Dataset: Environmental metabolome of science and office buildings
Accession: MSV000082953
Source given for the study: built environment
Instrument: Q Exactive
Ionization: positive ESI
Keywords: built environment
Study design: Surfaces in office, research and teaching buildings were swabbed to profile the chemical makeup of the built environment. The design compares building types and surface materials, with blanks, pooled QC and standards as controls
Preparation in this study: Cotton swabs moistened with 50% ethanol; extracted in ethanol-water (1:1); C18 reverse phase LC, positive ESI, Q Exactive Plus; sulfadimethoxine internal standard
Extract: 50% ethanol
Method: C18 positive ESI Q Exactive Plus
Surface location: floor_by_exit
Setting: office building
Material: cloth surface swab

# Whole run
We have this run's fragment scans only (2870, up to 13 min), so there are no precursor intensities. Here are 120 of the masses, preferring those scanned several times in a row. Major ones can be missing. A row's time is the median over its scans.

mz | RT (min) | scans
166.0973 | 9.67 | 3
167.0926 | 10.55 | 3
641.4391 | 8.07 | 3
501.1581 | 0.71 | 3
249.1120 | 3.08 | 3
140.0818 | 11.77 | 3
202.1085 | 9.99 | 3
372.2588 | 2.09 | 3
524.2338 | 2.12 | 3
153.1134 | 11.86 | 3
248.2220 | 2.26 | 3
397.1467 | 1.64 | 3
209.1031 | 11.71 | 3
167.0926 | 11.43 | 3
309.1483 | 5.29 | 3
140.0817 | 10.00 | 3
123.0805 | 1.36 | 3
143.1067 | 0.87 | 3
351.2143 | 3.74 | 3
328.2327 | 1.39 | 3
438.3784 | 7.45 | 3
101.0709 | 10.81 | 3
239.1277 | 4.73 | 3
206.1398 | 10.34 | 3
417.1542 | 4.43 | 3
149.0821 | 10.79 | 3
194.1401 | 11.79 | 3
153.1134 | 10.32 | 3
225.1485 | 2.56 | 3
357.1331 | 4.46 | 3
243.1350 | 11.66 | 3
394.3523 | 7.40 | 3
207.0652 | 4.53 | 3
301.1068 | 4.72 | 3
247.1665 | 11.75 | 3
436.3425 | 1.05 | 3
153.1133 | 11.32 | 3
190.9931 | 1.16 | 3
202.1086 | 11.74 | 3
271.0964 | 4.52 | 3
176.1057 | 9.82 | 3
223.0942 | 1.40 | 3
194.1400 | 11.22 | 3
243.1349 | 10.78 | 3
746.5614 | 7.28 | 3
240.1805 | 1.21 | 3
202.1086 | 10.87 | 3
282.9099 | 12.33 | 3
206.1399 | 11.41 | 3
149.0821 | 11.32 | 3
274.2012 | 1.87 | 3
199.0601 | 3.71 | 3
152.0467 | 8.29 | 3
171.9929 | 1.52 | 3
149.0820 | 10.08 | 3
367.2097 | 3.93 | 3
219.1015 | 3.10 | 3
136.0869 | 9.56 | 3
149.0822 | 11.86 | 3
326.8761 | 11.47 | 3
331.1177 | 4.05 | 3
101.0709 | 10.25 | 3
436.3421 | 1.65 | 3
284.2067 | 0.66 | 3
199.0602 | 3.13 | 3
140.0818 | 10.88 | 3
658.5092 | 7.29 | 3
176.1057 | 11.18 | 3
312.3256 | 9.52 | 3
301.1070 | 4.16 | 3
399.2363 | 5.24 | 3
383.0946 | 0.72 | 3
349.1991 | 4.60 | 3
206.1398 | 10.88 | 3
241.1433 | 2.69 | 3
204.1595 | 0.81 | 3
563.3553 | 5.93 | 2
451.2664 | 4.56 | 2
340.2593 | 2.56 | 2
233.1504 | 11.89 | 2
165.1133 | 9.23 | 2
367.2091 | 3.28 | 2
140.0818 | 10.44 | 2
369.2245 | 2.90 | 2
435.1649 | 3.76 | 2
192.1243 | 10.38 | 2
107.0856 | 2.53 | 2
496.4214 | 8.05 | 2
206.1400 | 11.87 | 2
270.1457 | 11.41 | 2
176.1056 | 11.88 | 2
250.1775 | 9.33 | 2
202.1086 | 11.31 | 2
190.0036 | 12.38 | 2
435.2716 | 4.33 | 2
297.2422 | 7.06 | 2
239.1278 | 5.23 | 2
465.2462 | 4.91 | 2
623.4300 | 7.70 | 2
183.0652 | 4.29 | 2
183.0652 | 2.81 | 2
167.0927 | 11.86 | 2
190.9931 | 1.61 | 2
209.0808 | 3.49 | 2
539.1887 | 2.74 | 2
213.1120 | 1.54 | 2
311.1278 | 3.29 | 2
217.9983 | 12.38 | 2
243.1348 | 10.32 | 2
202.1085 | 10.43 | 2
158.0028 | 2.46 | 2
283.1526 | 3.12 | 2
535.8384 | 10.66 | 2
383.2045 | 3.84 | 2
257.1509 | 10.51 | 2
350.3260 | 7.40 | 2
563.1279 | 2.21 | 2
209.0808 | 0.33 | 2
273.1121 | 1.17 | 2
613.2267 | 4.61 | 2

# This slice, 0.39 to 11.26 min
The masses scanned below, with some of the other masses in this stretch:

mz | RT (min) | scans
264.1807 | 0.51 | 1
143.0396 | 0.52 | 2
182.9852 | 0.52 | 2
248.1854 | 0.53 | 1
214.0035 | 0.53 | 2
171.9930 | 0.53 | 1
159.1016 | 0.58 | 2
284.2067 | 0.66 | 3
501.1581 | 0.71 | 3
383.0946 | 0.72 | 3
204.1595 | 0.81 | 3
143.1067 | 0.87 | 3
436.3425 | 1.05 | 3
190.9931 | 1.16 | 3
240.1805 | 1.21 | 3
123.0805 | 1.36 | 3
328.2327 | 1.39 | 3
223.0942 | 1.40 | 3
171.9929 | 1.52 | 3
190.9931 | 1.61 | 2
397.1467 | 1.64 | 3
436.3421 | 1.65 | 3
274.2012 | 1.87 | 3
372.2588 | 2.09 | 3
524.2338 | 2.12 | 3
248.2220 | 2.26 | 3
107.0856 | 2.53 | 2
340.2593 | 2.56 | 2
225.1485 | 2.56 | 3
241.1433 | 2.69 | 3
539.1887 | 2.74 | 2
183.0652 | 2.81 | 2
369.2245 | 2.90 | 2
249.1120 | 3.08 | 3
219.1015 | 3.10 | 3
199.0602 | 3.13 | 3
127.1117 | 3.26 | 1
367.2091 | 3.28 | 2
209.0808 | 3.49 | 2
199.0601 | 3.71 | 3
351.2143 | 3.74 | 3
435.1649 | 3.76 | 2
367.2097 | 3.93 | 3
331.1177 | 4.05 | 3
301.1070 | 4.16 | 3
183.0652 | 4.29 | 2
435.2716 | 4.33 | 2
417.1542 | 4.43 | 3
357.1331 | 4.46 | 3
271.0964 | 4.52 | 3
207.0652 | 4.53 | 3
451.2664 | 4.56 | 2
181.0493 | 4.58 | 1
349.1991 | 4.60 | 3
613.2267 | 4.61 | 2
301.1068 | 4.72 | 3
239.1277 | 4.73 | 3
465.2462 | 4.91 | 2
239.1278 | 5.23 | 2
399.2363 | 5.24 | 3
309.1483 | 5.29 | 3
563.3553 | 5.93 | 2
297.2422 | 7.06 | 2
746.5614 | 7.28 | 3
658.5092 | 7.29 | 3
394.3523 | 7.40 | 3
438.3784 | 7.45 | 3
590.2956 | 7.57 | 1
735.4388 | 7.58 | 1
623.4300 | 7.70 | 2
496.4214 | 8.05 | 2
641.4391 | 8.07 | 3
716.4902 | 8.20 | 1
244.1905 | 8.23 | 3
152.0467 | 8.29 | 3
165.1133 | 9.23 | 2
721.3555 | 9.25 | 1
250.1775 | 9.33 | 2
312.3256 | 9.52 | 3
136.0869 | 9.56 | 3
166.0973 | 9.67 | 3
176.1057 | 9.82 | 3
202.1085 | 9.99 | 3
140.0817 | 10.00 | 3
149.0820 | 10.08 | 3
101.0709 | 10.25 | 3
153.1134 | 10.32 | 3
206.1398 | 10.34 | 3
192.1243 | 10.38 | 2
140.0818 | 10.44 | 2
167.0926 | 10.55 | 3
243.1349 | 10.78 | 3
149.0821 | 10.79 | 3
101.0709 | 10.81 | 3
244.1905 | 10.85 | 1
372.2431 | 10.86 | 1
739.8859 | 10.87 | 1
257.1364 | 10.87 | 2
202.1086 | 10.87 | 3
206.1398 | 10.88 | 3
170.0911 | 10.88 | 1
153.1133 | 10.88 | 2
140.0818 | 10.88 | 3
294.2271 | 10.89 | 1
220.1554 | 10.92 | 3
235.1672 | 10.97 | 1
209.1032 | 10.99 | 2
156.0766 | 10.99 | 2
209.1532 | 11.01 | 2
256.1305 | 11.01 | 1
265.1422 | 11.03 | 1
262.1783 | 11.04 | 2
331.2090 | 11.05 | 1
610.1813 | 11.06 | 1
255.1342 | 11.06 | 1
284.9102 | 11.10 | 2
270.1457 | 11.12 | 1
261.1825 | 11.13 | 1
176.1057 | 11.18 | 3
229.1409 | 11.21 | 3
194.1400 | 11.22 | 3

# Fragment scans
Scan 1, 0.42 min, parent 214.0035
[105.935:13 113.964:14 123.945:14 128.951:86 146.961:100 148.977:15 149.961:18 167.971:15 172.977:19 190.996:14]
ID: Likely inorganic or metal-containing ion. Confidence 0.80.

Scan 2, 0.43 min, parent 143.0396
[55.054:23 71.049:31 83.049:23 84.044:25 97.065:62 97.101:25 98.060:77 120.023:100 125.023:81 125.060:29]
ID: Fragments with one fitting formula: 98.060 C5H8NO+, 97.065 C6H9O+, 84.044 C4H6NO+, 83.049 C5H7O+, 71.049 C4H7O+. Often a marker: 84.044 (glutamate or glutamine fragment); isomers are possible.

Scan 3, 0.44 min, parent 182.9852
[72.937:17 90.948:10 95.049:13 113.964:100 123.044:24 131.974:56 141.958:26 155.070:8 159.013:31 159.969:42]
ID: Likely iron adduct ion: FeC5H7N2O2+. Confidence 0.93.

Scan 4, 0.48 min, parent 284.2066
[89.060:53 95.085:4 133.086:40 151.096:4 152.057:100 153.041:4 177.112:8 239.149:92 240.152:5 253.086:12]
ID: Ion formula probably C12H30NO6+. Confidence 0.58.
Fragment ions:
89.060: C4H9O2+
133.086: C6H13O3+
239.149: C10H23O6+ (loss of C2H7N)
Chance of each structure for C12H26O6 [M+NH4]+:
3,6,9,12,15-Pentaoxaheptadecan-1-ol, CCOCCOCCOCCOCCOCCO, p=0.26
something else, p=0.74

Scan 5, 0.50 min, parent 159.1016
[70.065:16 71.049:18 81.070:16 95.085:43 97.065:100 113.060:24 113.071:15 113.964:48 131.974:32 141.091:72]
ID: Precursor loses H2O to 141.091, C2H6O to 113.060, CH2O2 + H2O to 95.085. Fragments with one fitting formula: 141.091 C8H13O2+, 113.071 C5H9N2O+, 113.060 C6H9O2+, 97.065 C6H9O+, 95.085 C7H11+, 81.070 C6H9+, 71.049 C4H7O+.

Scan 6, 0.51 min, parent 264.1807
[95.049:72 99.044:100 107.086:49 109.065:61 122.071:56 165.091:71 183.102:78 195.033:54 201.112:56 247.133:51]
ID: Ion formula probably C12H26NO5+. A better scan would help confirm this. Confidence 0.85.
Fragment ions:
95.049: C6H7O+
99.044: C5H7O2+
107.086: C8H11+
109.065: C7H9O+
165.091: C10H13O2+
183.102: C10H15O3+
201.112: C10H17O4+

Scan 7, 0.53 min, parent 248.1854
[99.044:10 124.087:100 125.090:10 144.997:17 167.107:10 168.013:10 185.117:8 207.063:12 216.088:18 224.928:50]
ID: Ion formula probably C12H26NO4+. A better scan would help confirm this.

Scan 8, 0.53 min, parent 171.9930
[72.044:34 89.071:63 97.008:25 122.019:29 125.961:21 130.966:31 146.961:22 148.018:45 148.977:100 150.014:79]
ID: Likely inorganic or metal-containing ion. A better scan would help confirm this. Confidence 0.78.

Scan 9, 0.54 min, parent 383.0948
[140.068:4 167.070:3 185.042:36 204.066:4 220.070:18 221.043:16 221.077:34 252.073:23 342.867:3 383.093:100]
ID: Tentatively COc1cc(C(=O)O)cc(CO)c1OC1OC(CO)C(O)C(O)C1O or a related isomer (C15H20O10, [M+Na]+). Confidence 0.51.
Fragment ions:
167.070: C9H11O3+
185.042: C6H10NaO5+
220.070: C10H13NaO4+•
221.043: C11H9O5+
383.093: C15H20NaO10+ precursor

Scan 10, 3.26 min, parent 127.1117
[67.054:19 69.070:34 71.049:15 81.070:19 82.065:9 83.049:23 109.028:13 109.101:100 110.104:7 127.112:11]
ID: The ion is C8H15O+. Confidence 1.00.
Fragment ions:
67.054: C5H7+ (loss of C3H8O)
69.070: C5H9+ (loss of C3H6O)
71.049: C4H7O+ (loss of C4H8)
81.070: C6H9+ (loss of C2H6O)
83.049: C5H7O+ (loss of C3H8)
109.101: C8H13+ (loss of H2O)
127.112: C8H15O+ precursor

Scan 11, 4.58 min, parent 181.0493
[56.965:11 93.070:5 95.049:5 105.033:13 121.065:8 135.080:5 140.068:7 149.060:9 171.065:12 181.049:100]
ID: [M+H-H2O]+ of C9H10O5; probably Syringic acid, COc1cc(C(=O)O)cc(OC)c1O or a near isomer.

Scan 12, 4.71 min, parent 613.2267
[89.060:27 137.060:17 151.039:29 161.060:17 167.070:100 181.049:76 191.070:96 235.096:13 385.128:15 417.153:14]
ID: C32H37O12+; most likely C32H36O12 as [M+H]+. No structure assigned. Confidence 0.90.
Fragment ions:
89.060: C4H9O2+
137.060: C8H9O2+
151.039: C8H7O3+
161.060: C10H9O2+
167.070: C9H11O3+
181.049: C9H9O4+
191.070: C11H11O3+
235.096: C13H15O4+
385.128: C21H21O7+
417.153: C22H25O8+

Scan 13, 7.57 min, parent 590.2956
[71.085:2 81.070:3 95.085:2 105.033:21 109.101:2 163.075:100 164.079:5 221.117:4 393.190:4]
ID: C31H44NO10+; most likely C31H40O10 as [M+NH4]+. No structure assigned. Confidence 0.87.
Fragment ions:
105.033: C7H5O+
163.075: C10H11O2+

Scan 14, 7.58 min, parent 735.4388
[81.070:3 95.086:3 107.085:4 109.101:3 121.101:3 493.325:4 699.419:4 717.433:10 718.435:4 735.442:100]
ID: Precursor loses 2 H2O to 699.419. Fragments with one fitting formula: 121.101 C9H13+, 109.101 C8H13+, 107.085 C8H11+, 95.086 C7H11+, 81.070 C6H9+.

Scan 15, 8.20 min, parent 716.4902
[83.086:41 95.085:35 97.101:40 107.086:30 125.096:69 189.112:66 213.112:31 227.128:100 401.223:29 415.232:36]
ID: Fragments with one fitting formula: 125.096 C8H13O+, 107.086 C8H11+, 97.101 C7H13+, 95.085 C7H11+, 83.086 C6H11+.

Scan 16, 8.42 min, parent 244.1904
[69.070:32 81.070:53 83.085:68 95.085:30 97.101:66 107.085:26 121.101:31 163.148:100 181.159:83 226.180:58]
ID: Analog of Brassylic acid (O=C(O)CCCCCCCCCCCC(=O)O); mass difference -0.9840, +HN -O. So [M+H]+ of C13H25NO3. Likely change: O replaced by NH (such as acid to amide). Treat the relationship as a lead only.
Fragment ions:
69.070: C5H9+
81.070: C6H9+
83.085: C6H11+
95.085: C7H11+
97.101: C7H13+
107.085: C8H11+
121.101: C9H13+
163.148: C12H19+
181.159: C12H21O+ (loss of CH5NO2)
226.180: C13H24NO2+ (loss of H2O)

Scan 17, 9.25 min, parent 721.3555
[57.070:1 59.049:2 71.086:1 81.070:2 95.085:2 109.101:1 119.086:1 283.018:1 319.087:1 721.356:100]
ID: Fragments with one fitting formula: 119.086 C9H11+, 109.101 C8H13+, 95.085 C7H11+, 81.070 C6H9+, 71.086 C5H11+, 59.049 C3H7O+, 57.070 C4H9+.

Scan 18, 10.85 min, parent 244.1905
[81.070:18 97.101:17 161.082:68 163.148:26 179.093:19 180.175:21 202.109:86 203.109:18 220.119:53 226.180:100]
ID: C13H26NO3+; most likely C13H25NO3 as [M+H]+. No structure assigned.

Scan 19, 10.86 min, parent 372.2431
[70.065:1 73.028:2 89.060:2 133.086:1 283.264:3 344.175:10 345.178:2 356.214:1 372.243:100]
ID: Ion formula probably C25H30N3+.

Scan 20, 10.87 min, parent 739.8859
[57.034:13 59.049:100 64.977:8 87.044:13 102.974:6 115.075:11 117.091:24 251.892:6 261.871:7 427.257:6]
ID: Fragments with one fitting formula: 117.091 C6H13O2+, 115.075 C6H11O2+, 87.044 C4H7O2+, 59.049 C3H7O+, 57.034 C3H5O+.

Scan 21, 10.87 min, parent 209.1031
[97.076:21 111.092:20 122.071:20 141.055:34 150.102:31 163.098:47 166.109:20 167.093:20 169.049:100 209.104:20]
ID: Ion formula probably C9H13N4O2+. A better scan would help confirm this. Confidence 0.76.
Fragment ions:
97.076: C5H9N2+
111.092: C6H11N2+ (loss of C3H2N2O2)
122.071: C6H8N3+ (loss of C3H5NO2)
150.102: C8H12N3+ (loss of CHNO2)
163.098: C8H11N4+ (loss of CH2O2)
167.093: C7H11N4O+ (loss of C2H2O)
209.104: C9H13N4O2+ precursor

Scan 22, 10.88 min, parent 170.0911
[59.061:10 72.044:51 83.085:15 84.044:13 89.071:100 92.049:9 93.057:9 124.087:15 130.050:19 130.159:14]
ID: Precursor loses CH2O2 to 124.087. Fragments with one fitting formula: 124.087 C6H10N3+, 92.049 C6H6N+, 89.071 C3H9N2O+, 84.044 C4H6NO+, 72.044 C3H6NO+, 59.061 C2H7N2+.

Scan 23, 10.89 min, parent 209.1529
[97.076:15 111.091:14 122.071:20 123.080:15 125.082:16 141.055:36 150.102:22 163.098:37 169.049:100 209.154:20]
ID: Ion formula probably C13H21O2+. The call may need more than this one scan. Some main peaks are unassigned, so the spectrum may be mixed.

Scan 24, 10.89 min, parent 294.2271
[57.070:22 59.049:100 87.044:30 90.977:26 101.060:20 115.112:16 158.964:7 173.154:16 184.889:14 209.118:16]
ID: Ion formula probably C14H32NO5+. Confidence 0.82.
Fragment ions:
57.070: C4H9+
59.049: C3H7O+
87.044: C4H7O2+
101.060: C5H9O2+
115.112: C7H15O+
173.154: C10H21O2+

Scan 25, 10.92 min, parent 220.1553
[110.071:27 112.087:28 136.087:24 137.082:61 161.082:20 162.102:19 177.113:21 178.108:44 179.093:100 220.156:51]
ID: Ion formula probably C11H18N5+. Confidence 0.52.
Fragment ions:
110.071: C5H8N3+
112.087: C5H10N3+
136.087: C7H10N3+ (loss of C4H8N2)
137.082: C6H9N4+ (loss of C5H9N)
161.082: C8H9N4+ (loss of C3H9N)
162.102: C9H12N3+ (loss of C2H6N2)
178.108: C8H12N5+ (loss of C3H6)
220.156: C11H18N5+ precursor

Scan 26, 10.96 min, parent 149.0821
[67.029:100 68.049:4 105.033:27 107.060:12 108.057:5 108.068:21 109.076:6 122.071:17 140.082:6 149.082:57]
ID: C7H9N4+; most likely C7H8N4 as [M+H]+. No structure assigned. Confidence 0.80.
Fragment ions:
67.029: C3H3N2+ (loss of C4H6N2)
107.060: C6H7N2+ (loss of CH2N2)
108.068: C6H8N2+•
109.076: C6H9N2+ (loss of CN2)
122.071: C6H8N3+ (loss of HCN)
149.082: C7H9N4+ precursor
Chance of each structure for C7H8N4 [M+H]+:
(4,6-Dimethylpyrimidin-2-yl)cyanamide, Cc1cc(C)nc(NC#N)n1, p=0.18
(2,6-dimethylpyrimidin-4-yl)cyanamide, Cc1cc(NC#N)nc(C)n1, p=0.10
5,7-dimethyl-[1,2,4]triazolo[1,5-a]pyrimidine, Cc1cc(C)n2ncnc2n1, p=0.06
something else, p=0.66

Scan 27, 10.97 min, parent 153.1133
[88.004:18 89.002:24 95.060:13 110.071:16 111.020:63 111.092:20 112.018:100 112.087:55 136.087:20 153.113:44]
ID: The ion is C7H13N4+. A better scan would help confirm this. Some main peaks are unassigned, so the spectrum may be mixed.

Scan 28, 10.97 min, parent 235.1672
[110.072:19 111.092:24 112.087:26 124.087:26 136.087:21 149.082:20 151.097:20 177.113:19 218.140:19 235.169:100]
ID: Tentative formulas, best first: C11H19N6+ 0.48. Precursor loses NH3 to 218.140. Fragments with one fitting formula: 151.097 C7H11N4+, 149.082 C7H9N4+, 136.087 C7H10N3+, 124.087 C6H10N3+, 112.087 C5H10N3+, 110.072 C5H8N3+. Often a marker: 110.072 (histidine immonium); isomers are possible.

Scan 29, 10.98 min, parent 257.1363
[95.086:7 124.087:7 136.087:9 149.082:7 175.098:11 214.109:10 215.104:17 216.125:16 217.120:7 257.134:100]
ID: Fragments with one fitting formula: 149.082 C7H9N4+, 136.087 C7H10N3+, 124.087 C6H10N3+, 95.086 C7H11+.

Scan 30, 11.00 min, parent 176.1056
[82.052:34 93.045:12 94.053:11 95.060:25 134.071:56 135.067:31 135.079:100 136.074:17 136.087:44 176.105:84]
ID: Fragments with one fitting formula: 136.087 C7H10N3+, 135.067 C6H7N4+, 134.071 C7H8N3+.

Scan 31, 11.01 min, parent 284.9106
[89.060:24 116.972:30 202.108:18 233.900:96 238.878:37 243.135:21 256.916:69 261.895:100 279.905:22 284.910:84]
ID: Likely inorganic or metal-containing ion. Confidence 0.80.

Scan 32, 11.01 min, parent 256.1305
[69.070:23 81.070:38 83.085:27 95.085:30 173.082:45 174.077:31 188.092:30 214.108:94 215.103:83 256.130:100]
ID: Fragments with one fitting formula: 95.085 C7H11+, 83.085 C6H11+, 81.070 C6H9+, 69.070 C5H9+.

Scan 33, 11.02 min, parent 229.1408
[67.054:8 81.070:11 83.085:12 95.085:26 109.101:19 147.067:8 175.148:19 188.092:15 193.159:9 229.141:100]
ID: Unknown.

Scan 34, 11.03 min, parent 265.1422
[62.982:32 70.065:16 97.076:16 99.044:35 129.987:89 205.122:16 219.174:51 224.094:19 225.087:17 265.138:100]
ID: Precursor loses C2H4O2 to 205.122. Fragments with one fitting formula: 99.044 C5H7O2+, 97.076 C5H9N2+, 70.065 C4H8N+. Often a marker: 70.065 (proline immonium); isomers are possible.

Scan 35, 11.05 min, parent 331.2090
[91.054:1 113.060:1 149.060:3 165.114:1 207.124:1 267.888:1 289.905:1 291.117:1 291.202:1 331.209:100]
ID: Tentative formulas, best first: C13H27N6O4+ 0.16. Fragments with one fitting formula: 165.114 C8H13N4+, 113.060 C6H9O2+, 91.054 C7H7+. Often a marker: 91.054 (benzyl or tropylium); isomers are possible.

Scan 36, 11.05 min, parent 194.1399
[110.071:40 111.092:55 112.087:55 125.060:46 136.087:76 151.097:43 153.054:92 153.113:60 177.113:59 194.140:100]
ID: Ion formula probably C9H16N5+. Confidence 0.88.
Fragment ions:
110.071: C5H8N3+ (loss of C4H8N2)
111.092: C6H11N2+ (loss of C3H5N3)
112.087: C5H10N3+ (loss of C4H6N2)
136.087: C7H10N3+ (loss of C2H6N2)
151.097: C7H11N4+ (loss of C2H5N)
153.113: C7H13N4+ (loss of C2H3N)
194.140: C9H16N5+ precursor

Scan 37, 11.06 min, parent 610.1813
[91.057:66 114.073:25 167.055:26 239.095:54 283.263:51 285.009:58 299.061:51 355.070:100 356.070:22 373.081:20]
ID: Likely siloxane background ion. Confidence 0.95.

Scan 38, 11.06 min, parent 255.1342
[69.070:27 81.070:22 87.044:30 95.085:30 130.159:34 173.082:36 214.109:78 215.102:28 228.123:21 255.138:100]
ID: Precursor loses HCN to 228.123. Fragments with one fitting formula: 173.082 C9H9N4+, 95.085 C7H11+, 87.044 C4H7O2+, 81.070 C6H9+, 69.070 C5H9+.

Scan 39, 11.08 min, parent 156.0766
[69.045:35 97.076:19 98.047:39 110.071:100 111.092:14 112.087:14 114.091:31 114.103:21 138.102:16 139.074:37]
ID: Likely histidine, NC(Cc1c[nH]cn1)C(=O)O (C6H9N3O2, [M+H]+). Confidence 0.75.
Fragment ions:
69.045: C3H5N2+ (loss of C3H5NO2)
97.076: C5H9N2+ (loss of CHNO2)
110.071: C5H8N3+ histidine immonium
112.087: C5H10N3+ (loss of CO2)
139.074: C6H9N3O+•
Chance of each structure for C6H9N3O2 [M+H]+:
histidine, NC(Cc1c[nH]cn1)C(=O)O, p=0.75
something else, p=0.25

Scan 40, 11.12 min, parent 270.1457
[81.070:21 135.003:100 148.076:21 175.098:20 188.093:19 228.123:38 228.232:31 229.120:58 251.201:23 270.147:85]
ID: Fragments with one fitting formula: 81.070 C6H9+.

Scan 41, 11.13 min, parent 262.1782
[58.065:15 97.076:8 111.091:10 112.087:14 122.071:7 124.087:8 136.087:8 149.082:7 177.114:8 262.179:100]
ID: Tentative formulas, best first: C12H20N7+ 0.30. Fragments with one fitting formula: 149.082 C7H9N4+, 112.087 C5H10N3+, 111.091 C6H11N2+, 97.076 C5H9N2+, 58.065 C3H8N+.

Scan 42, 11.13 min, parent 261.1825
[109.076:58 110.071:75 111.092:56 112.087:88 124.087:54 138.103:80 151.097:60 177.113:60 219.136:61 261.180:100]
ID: Tentative formulas, best first: C13H21N6+ 0.60. Assuming C13H21N6+: fragments: 219.136 C10H15N6+, 151.097 C7H11N4+, 138.103 C7H12N3+, 124.087 C6H10N3+, 112.087 C5H10N3+, 111.092 C6H11N2+, 110.071 C5H8N3+, 109.076 C6H9N2+. Precursor loses C3H6 to 219.136.

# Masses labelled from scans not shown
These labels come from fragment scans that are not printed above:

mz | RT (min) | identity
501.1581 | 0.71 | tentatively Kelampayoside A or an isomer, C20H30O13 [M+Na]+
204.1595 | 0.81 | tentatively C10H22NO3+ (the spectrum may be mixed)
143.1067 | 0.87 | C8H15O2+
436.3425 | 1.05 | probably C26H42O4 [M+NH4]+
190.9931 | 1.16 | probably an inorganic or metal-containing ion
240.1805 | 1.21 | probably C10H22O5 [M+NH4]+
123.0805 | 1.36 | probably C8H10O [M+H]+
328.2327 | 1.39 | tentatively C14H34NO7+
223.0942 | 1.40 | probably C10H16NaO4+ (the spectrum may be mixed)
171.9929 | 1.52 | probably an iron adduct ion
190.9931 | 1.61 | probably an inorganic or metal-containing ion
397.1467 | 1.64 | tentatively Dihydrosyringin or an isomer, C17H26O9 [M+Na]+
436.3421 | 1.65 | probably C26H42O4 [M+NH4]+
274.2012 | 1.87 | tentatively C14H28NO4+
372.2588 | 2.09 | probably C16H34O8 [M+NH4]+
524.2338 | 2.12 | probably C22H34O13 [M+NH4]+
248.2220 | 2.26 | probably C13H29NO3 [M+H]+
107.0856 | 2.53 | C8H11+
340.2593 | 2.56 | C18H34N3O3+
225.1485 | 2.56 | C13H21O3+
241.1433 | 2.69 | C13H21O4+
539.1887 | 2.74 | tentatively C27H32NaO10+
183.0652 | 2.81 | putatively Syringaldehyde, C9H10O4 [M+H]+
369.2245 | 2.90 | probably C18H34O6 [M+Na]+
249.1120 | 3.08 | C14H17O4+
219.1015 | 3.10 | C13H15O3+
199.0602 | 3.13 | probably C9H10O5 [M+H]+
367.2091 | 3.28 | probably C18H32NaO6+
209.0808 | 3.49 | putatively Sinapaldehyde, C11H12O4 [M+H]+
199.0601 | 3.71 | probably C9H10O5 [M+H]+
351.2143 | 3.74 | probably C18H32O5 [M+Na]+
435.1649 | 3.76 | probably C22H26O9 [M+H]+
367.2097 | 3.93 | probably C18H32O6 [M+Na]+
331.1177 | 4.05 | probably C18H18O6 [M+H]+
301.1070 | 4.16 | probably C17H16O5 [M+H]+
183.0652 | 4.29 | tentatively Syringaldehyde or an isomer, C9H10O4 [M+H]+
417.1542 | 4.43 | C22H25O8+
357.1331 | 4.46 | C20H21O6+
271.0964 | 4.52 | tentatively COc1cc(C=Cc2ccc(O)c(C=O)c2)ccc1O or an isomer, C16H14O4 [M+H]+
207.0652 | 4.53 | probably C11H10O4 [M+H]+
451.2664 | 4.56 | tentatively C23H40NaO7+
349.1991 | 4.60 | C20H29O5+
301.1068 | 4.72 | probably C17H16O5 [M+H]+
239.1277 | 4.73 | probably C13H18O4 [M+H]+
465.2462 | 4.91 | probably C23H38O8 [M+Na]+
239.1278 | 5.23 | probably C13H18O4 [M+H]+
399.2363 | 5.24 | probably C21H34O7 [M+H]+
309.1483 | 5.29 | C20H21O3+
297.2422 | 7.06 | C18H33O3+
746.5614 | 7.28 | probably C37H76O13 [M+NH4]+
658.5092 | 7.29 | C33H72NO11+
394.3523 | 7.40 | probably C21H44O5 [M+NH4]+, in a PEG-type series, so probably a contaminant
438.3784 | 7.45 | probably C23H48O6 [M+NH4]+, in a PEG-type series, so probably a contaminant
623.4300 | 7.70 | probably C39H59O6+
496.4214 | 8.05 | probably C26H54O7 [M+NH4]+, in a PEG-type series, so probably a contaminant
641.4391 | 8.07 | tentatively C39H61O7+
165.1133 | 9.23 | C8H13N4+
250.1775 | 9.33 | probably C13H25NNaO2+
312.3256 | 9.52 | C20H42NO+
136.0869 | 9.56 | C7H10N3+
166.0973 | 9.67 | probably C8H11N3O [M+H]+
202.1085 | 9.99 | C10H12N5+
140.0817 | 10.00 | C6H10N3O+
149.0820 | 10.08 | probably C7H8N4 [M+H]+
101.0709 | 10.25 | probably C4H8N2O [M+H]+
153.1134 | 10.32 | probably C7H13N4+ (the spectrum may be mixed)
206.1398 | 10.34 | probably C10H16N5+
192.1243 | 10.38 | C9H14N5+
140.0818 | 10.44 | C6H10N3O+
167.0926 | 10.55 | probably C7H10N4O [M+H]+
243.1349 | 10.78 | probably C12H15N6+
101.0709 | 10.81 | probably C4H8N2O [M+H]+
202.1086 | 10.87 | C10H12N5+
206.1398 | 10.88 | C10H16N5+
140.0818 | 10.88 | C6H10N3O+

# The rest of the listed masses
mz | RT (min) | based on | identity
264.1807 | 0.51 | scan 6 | tentatively C12H26NO5+
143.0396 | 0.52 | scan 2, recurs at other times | unknown (perhaps background, or a peak's tail)
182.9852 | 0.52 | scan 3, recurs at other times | probably an iron adduct ion (perhaps background, or a peak's tail)
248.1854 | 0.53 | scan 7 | tentatively C12H26NO4+
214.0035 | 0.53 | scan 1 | probably an inorganic or metal-containing ion
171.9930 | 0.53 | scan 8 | probably an inorganic or metal-containing ion
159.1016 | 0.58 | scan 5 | unknown
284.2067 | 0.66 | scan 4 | tentatively C12H30NO6+
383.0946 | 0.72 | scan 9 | tentatively COc1cc(C(=O)O)cc(CO)c1OC1OC(CO)C(O)C(O)C1O or an isomer, C15H20O10 [M+Na]+
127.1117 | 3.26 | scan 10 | C8H15O+
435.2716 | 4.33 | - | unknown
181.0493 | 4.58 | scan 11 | likely Syringic acid or an isomer, C9H10O5 [M+H-H2O]+
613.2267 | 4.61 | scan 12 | probably C32H36O12 [M+H]+
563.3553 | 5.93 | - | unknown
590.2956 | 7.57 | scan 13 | probably C31H40O10 [M+NH4]+
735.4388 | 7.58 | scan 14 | unknown
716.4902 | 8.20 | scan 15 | unknown
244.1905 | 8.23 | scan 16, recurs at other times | probably C13H25NO3 [M+H]+ (perhaps background, or a peak's tail)
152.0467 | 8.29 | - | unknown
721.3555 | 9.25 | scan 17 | unknown
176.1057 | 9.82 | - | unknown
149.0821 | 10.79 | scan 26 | probably C7H8N4 [M+H]+
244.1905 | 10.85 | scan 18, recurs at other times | probably C13H25NO3 [M+H]+ (perhaps background, or a peak's tail)
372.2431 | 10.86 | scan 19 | tentatively C25H30N3+
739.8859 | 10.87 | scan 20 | unknown
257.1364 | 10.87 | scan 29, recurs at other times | unknown (perhaps background, or a peak's tail)
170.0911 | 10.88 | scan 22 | unknown
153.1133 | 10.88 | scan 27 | probably C7H13N4+ (the spectrum may be mixed)
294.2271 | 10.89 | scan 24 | tentatively C14H32NO5+
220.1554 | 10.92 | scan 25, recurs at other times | tentatively C11H18N5+ (perhaps background, or a peak's tail)
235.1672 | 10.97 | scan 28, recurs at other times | unknown (perhaps background, or a peak's tail)
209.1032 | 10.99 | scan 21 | tentatively C9H13N4O2+
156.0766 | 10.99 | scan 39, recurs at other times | likely histidine, C6H9N3O2 [M+H]+ (perhaps background, or a peak's tail)
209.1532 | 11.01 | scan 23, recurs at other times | tentatively C13H21O2+ (the spectrum may be mixed) (perhaps background, or a peak's tail)
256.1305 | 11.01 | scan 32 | unknown
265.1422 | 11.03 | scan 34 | unknown
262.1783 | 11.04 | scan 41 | unknown
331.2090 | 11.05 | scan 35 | unknown
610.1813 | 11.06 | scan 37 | probably a siloxane background ion
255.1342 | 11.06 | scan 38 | unknown
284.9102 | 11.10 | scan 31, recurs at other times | probably an inorganic or metal-containing ion (perhaps background, or a peak's tail)
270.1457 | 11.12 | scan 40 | unknown
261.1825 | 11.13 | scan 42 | unknown
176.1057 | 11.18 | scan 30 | unknown
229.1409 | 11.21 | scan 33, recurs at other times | unknown (perhaps background, or a peak's tail)
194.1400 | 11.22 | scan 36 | tentatively C9H16N5+